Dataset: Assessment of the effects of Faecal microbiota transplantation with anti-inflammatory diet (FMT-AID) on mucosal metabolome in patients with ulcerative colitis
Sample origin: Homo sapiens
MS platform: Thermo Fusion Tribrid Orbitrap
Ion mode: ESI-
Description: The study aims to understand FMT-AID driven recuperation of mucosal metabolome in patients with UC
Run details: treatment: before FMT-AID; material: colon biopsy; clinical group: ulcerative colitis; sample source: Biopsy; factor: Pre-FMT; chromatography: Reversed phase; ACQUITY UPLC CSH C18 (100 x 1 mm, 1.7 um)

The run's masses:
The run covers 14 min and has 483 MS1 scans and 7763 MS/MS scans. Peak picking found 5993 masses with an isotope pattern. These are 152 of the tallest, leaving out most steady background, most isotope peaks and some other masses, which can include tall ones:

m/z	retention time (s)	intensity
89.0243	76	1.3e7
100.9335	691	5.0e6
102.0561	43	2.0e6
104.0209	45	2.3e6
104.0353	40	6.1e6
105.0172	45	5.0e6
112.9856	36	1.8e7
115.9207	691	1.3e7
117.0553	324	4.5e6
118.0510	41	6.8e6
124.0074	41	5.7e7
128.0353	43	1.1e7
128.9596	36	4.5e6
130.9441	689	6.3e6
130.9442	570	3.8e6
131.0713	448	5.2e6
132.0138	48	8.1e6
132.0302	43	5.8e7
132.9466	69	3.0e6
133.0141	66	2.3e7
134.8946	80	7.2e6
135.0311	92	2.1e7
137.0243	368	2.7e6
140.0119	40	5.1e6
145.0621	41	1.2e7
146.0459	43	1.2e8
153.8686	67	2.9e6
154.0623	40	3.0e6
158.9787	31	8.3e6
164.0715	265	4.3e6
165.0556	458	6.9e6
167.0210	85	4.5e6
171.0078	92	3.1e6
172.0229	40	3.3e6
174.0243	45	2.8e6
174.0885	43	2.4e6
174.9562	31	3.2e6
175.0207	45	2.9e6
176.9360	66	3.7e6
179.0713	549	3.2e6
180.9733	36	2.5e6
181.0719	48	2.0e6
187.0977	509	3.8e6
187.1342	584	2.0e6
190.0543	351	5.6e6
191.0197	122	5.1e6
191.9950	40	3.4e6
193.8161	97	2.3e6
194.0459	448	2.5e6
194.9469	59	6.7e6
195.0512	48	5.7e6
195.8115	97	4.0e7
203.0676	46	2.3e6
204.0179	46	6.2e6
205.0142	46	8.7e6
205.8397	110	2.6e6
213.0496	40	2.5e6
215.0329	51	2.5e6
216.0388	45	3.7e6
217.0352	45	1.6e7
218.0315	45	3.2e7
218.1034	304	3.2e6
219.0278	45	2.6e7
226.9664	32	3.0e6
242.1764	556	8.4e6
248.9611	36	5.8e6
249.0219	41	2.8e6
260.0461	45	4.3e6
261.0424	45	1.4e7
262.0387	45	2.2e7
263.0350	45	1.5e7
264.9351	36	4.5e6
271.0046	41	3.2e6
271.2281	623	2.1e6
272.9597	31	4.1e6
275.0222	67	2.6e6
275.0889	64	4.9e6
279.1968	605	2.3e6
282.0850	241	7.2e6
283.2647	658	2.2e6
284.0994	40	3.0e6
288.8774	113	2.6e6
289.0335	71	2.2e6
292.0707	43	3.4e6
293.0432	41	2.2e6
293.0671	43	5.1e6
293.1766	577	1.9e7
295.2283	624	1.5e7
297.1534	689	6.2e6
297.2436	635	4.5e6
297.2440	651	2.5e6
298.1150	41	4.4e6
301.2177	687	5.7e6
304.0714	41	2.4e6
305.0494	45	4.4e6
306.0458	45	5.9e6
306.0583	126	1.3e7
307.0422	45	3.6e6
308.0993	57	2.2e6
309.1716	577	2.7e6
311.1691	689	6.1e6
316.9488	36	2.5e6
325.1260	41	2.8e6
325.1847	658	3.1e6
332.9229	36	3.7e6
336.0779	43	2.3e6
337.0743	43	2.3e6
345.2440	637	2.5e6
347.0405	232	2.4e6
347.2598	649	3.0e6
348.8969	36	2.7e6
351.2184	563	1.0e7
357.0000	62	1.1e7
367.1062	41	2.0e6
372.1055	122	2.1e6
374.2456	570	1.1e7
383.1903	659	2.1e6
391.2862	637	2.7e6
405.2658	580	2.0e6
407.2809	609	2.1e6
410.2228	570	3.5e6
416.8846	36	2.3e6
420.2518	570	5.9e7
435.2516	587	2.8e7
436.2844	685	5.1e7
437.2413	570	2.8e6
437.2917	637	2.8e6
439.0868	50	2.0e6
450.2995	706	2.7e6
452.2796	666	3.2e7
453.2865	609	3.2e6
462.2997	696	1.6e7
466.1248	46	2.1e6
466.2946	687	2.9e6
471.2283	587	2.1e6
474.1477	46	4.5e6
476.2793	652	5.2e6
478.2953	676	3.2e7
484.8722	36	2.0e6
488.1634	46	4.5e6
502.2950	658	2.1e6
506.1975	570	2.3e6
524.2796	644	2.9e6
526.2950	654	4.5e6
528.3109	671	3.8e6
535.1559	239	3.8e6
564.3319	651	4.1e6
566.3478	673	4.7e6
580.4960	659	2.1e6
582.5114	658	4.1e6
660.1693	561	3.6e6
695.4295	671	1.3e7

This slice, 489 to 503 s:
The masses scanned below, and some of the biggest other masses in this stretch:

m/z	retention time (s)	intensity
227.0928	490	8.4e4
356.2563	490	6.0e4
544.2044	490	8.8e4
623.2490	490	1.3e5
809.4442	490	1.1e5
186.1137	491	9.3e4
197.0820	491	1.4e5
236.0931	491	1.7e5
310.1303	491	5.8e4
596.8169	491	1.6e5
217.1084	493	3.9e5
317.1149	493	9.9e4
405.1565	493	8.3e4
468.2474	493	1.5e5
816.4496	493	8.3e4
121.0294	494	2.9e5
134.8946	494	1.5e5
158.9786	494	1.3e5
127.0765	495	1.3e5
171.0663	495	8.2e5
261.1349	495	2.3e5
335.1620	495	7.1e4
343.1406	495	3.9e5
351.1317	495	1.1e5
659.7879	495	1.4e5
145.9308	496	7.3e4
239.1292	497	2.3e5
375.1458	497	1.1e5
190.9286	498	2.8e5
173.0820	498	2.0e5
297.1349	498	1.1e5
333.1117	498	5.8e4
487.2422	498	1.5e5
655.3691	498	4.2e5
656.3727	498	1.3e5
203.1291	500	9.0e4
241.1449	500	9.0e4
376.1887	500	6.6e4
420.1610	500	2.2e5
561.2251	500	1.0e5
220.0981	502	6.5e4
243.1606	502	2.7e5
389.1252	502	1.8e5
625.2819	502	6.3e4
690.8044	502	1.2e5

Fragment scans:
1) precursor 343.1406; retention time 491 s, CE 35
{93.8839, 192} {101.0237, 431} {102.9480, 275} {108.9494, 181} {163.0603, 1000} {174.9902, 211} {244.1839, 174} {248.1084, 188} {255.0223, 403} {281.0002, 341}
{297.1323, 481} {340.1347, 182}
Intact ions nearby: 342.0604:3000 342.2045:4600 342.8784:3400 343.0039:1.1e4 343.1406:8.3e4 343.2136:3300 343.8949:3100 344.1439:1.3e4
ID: Ion formula probably C16H23O8-.

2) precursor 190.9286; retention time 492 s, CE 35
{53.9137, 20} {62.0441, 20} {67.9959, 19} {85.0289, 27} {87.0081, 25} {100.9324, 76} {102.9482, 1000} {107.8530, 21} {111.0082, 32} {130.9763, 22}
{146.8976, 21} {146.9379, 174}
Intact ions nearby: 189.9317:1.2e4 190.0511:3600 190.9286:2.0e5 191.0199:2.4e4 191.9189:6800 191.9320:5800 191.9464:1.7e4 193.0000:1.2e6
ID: Likely inorganic or metal-containing ion.

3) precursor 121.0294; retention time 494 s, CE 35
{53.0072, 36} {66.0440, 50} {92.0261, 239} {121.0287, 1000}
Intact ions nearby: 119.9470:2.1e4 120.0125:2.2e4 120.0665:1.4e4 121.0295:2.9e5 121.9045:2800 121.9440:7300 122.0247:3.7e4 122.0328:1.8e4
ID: Likely formula C7H6O2 ([M-H]-, ion C7H5O2-).
Peak assignments: 92.0261 C6H4O-•; 121.0287 C7H5O2- precursor
Candidates for C7H6O2 [M-H]-, with the chance of each: 4-hydroxybenzaldehyde, O=Cc1ccc(O)cc1, p=0.38; 2-Hydroxybenzaldehyde, O=Cc1ccccc1O, p=0.13; 3-Hydroxybenzaldehyde, O=Cc1cccc(O)c1, p=0.05; something else, p=0.44

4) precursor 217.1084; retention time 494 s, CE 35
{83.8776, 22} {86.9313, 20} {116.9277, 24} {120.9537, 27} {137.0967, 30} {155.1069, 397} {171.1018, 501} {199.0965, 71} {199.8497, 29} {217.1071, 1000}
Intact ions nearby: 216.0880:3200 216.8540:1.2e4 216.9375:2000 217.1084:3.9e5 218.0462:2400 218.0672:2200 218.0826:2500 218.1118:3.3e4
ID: Ion formula C10H17O5-; adduct and structure open.
Peak assignments: 137.0967 C9H13O- loss of CH4O4; 155.1069 C9H15O2- loss of CH2O3; 171.1018 C9H15O3- loss of CH2O2; 199.0965 C10H15O4- loss of H2O; 217.1071 C10H17O5- precursor

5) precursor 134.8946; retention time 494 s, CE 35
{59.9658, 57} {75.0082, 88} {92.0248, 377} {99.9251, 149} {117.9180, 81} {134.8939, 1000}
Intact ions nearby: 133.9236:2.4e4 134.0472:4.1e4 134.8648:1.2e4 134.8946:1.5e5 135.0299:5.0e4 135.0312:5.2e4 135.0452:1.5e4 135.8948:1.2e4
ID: Likely inorganic or metal-containing ion. A better scan would help confirm this.

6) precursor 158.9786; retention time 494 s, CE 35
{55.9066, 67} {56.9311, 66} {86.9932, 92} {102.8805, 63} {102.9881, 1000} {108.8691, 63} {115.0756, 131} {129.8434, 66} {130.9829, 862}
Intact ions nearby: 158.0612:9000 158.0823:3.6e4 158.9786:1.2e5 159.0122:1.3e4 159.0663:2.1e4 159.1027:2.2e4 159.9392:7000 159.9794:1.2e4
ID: Likely magnesium adduct ion: MgC3H3O6-.

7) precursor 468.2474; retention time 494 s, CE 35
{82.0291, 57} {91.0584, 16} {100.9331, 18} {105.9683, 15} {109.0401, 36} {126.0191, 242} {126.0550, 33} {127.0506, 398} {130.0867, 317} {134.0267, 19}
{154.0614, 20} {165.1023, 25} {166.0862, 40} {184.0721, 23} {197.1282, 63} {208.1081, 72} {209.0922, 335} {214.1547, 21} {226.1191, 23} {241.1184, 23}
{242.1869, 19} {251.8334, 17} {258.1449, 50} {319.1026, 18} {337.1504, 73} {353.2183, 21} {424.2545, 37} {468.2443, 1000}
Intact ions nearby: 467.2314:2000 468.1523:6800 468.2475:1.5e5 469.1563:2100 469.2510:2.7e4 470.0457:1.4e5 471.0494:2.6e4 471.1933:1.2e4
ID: Likely formula C21H35N5O7 ([M-H]-, ion C21H34N5O7-).
Peak assignments: 82.0291 C4H4NO-; 109.0401 C5H5N2O-; 126.0191 C5H4NO3-; 126.0550 C6H8NO2-; 127.0506 C5H7N2O2-; 130.0867 C6H12NO2-; 154.0614 C6H8N3O2-; 165.1023 C9H13N2O-; 166.0862 C9H12NO2-; 184.0721 C7H10N3O3-; 197.1282 C10H17N2O2-; 208.1081 C10H14N3O2-; 209.0922 C10H13N2O3-; 214.1547 C10H20N3O2-; 226.1191 C10H16N3O3-; 241.1184 C11H17N2O4-; 242.1869 C12H24N3O2-; 258.1449 C11H20N3O4-; 337.1504 C15H21N4O5-; 353.2183 C17H29N4O4-; 424.2545 C20H34N5O5- loss of CO2; 468.2443 C21H34N5O7- precursor

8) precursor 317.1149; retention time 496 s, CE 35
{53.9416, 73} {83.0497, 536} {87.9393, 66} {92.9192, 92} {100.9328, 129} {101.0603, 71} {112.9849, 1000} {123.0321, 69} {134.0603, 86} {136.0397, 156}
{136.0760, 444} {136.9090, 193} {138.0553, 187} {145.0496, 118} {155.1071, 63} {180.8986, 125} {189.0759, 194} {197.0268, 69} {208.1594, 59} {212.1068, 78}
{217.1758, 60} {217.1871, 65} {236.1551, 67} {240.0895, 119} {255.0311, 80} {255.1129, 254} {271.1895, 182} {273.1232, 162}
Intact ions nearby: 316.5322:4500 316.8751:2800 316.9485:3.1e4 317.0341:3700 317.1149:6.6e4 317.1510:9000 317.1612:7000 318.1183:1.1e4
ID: No confident formula. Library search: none. The spectrum may be mixed.

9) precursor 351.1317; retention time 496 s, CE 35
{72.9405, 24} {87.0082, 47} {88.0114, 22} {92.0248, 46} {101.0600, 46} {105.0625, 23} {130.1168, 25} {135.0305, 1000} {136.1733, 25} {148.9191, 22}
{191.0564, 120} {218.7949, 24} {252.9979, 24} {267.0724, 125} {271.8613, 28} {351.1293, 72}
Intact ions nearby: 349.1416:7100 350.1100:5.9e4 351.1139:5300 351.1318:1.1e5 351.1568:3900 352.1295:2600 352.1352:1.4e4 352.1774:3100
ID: Ion formula probably C15H19N4O6-.
Peak assignments: 87.0082 C3H3O3-; 92.0248 C4H2N3-; 101.0600 C5H9O2-; 135.0305 C5H3N4O-; 191.0564 C8H7N4O2-; 267.0724 C10H11N4O5- loss of C5H8O; 351.1293 C15H19N4O6- precursor

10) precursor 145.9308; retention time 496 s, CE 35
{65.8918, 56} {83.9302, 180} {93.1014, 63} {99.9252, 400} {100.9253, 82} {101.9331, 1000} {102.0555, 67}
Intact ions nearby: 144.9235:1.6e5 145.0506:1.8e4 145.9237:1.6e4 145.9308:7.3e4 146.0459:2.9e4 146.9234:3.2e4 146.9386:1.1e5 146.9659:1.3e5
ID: Likely inorganic or metal-containing ion.

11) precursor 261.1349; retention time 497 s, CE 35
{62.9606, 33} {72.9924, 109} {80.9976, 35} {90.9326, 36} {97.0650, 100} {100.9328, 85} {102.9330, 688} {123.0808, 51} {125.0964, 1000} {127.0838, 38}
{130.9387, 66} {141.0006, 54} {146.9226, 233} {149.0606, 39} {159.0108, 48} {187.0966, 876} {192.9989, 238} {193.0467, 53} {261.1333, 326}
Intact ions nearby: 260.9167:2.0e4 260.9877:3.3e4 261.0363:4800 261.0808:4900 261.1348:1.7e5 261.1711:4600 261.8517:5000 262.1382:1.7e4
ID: Ion formula C12H21O6-; adduct and structure open. Likely class: Hydroxy acids and derivatives.
Peak assignments: 72.9924 C2HO3-; 97.0650 C6H9O-; 123.0808 C8H11O-; 125.0964 C8H13O-; 187.0966 C9H15O4- loss of C3H6O2; 261.1333 C12H21O6- precursor

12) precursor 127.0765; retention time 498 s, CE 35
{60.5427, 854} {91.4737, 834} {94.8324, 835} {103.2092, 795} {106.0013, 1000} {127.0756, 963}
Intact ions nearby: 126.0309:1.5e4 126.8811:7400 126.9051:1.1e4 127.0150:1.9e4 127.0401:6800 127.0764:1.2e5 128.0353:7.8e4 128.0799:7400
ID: Ion formula probably C7H11O2-. A better scan would help confirm this. Some main peaks are unassigned, so the spectrum may be mixed.

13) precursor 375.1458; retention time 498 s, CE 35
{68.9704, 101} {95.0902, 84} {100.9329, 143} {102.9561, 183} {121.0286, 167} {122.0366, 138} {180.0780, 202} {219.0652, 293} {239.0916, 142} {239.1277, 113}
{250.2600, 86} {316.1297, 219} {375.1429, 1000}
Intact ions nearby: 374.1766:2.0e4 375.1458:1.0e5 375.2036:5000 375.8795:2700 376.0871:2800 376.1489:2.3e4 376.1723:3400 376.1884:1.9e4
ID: Ion formula probably C20H23O7-.
Peak assignments: 121.0286 C7H5O2-; 122.0366 C7H6O2-•; 180.0780 C10H12O3-•; 219.0652 C12H11O4-; 239.0916 C12H15O5-; 239.1277 C13H19O4-; 316.1297 C18H20O5-•; 375.1429 C20H23O7- precursor

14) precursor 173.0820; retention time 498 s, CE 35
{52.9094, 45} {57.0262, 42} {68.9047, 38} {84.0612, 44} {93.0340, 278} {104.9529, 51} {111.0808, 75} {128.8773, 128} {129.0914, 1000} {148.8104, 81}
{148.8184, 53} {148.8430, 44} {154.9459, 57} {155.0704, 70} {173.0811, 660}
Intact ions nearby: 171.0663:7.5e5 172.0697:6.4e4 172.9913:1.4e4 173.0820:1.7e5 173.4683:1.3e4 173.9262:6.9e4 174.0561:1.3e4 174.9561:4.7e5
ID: Ion formula C8H13O4-; adduct and structure open. A better scan would help confirm this.
Peak assignments: 93.0340 C6H5O-; 111.0808 C7H11O- loss of CH2O3; 129.0914 C7H13O2- loss of CO2; 155.0704 C8H11O3- loss of H2O; 173.0811 C8H13O4- precursor

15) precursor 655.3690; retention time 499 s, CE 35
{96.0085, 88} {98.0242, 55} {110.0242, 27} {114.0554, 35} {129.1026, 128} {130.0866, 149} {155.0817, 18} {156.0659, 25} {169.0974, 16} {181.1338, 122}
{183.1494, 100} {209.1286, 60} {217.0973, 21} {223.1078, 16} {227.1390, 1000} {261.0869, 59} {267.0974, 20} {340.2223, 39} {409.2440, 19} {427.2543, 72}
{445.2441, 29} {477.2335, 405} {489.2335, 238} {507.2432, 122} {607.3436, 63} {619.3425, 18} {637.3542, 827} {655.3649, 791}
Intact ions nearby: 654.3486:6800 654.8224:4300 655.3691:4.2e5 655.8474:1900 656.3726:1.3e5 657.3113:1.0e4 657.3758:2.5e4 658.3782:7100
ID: Losses from the precursor: H2O to 637.3542. No confident formula. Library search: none.

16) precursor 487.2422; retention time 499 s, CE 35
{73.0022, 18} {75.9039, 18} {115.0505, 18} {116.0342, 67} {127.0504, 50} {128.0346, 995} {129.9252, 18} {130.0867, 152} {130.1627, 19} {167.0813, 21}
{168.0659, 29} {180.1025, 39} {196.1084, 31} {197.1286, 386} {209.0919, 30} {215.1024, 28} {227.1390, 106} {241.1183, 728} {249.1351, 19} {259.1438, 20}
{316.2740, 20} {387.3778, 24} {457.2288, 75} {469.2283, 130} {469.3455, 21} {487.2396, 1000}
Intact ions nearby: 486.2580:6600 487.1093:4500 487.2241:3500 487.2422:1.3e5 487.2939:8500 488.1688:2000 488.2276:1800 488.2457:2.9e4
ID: Likely formula C21H36N4O9 ([M-H]-, ion C21H35N4O9-).
Peak assignments: 116.0342 C4H6NO3-; 127.0504 C5H7N2O2-; 128.0346 C5H6NO3-; 130.0867 C6H12NO2-; 197.1286 C10H17N2O2-; 227.1390 C11H19N2O3-; 241.1183 C11H17N2O4-; 457.2288 C20H33N4O8- loss of CH2O; 469.2283 C21H33N4O8- loss of H2O; 487.2396 C21H35N4O9- precursor

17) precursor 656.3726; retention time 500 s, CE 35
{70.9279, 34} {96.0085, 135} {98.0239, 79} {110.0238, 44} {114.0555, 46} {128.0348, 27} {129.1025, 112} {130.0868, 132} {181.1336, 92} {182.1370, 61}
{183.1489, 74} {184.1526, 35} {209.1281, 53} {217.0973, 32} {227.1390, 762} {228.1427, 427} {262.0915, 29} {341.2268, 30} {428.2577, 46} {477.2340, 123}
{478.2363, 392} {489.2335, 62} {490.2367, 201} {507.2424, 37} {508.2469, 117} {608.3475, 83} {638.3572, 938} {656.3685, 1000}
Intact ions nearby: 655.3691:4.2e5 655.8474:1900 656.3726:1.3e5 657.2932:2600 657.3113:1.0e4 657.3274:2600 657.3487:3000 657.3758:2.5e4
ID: Losses from the precursor: H2O to 638.3572. No confident formula. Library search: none.

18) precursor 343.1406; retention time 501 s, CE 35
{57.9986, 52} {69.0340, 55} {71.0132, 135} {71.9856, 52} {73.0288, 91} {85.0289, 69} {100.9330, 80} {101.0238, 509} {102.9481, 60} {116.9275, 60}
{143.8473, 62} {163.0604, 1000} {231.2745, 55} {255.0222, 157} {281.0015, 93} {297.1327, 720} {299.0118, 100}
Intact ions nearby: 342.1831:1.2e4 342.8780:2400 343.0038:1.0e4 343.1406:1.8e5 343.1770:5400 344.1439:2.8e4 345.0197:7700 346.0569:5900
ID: Ion formula C16H23O8-; adduct and structure open.
Peak assignments: 69.0340 C4H5O-; 71.0132 C3H3O2-; 73.0288 C3H5O2-; 85.0289 C4H5O2-; 101.0238 C4H5O3-; 163.0604 C6H11O5-; 297.1327 C15H21O6- loss of CH2O2

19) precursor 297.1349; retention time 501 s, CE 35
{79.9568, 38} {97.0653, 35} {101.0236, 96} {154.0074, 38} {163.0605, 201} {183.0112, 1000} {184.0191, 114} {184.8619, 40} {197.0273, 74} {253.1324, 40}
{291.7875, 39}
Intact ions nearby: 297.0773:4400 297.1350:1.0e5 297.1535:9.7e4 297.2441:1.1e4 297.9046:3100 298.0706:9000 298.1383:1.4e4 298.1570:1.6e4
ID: Ion formula C15H21O6-; adduct and structure open. A better scan would help confirm this. The spectrum may be mixed.

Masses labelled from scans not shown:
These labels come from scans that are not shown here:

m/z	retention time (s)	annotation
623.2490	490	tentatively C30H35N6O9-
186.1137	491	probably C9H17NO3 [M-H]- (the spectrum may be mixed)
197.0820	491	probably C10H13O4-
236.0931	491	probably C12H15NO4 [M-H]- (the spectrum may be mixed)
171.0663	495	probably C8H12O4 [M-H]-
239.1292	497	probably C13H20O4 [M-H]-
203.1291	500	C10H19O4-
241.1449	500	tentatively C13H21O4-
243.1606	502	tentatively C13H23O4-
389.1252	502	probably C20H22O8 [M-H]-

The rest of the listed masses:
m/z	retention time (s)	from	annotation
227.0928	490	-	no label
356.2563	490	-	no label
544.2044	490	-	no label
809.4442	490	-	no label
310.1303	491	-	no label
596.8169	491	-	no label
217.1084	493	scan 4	C10H17O5-
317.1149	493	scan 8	no label
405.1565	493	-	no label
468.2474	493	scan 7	probably C21H35N5O7 [M-H]-
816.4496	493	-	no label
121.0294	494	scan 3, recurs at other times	probably C7H6O2 [M-H]- (perhaps background, or a peak's tail)
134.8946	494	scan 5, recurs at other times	probably an inorganic or metal-containing ion (perhaps background, or a peak's tail)
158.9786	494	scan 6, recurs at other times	probably a magnesium adduct ion (perhaps background, or a peak's tail)
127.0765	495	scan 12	tentatively C7H11O2- (the spectrum may be mixed)
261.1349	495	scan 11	C12H21O6-
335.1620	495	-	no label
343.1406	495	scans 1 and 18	tentatively C16H23O8-
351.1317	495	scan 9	tentatively C15H19N4O6-
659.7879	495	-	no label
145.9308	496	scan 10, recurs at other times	probably an inorganic or metal-containing ion (perhaps background, or a peak's tail)
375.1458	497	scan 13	tentatively C20H23O7-
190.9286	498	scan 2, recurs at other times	probably an inorganic or metal-containing ion (perhaps background, or a peak's tail)
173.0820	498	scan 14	probably C8H13O4-
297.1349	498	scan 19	probably C15H21O6- (the spectrum may be mixed)
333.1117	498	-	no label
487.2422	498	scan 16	probably C21H36N4O9 [M-H]-
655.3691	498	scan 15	no label
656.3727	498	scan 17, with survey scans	probably an isotope peak of 655.3691
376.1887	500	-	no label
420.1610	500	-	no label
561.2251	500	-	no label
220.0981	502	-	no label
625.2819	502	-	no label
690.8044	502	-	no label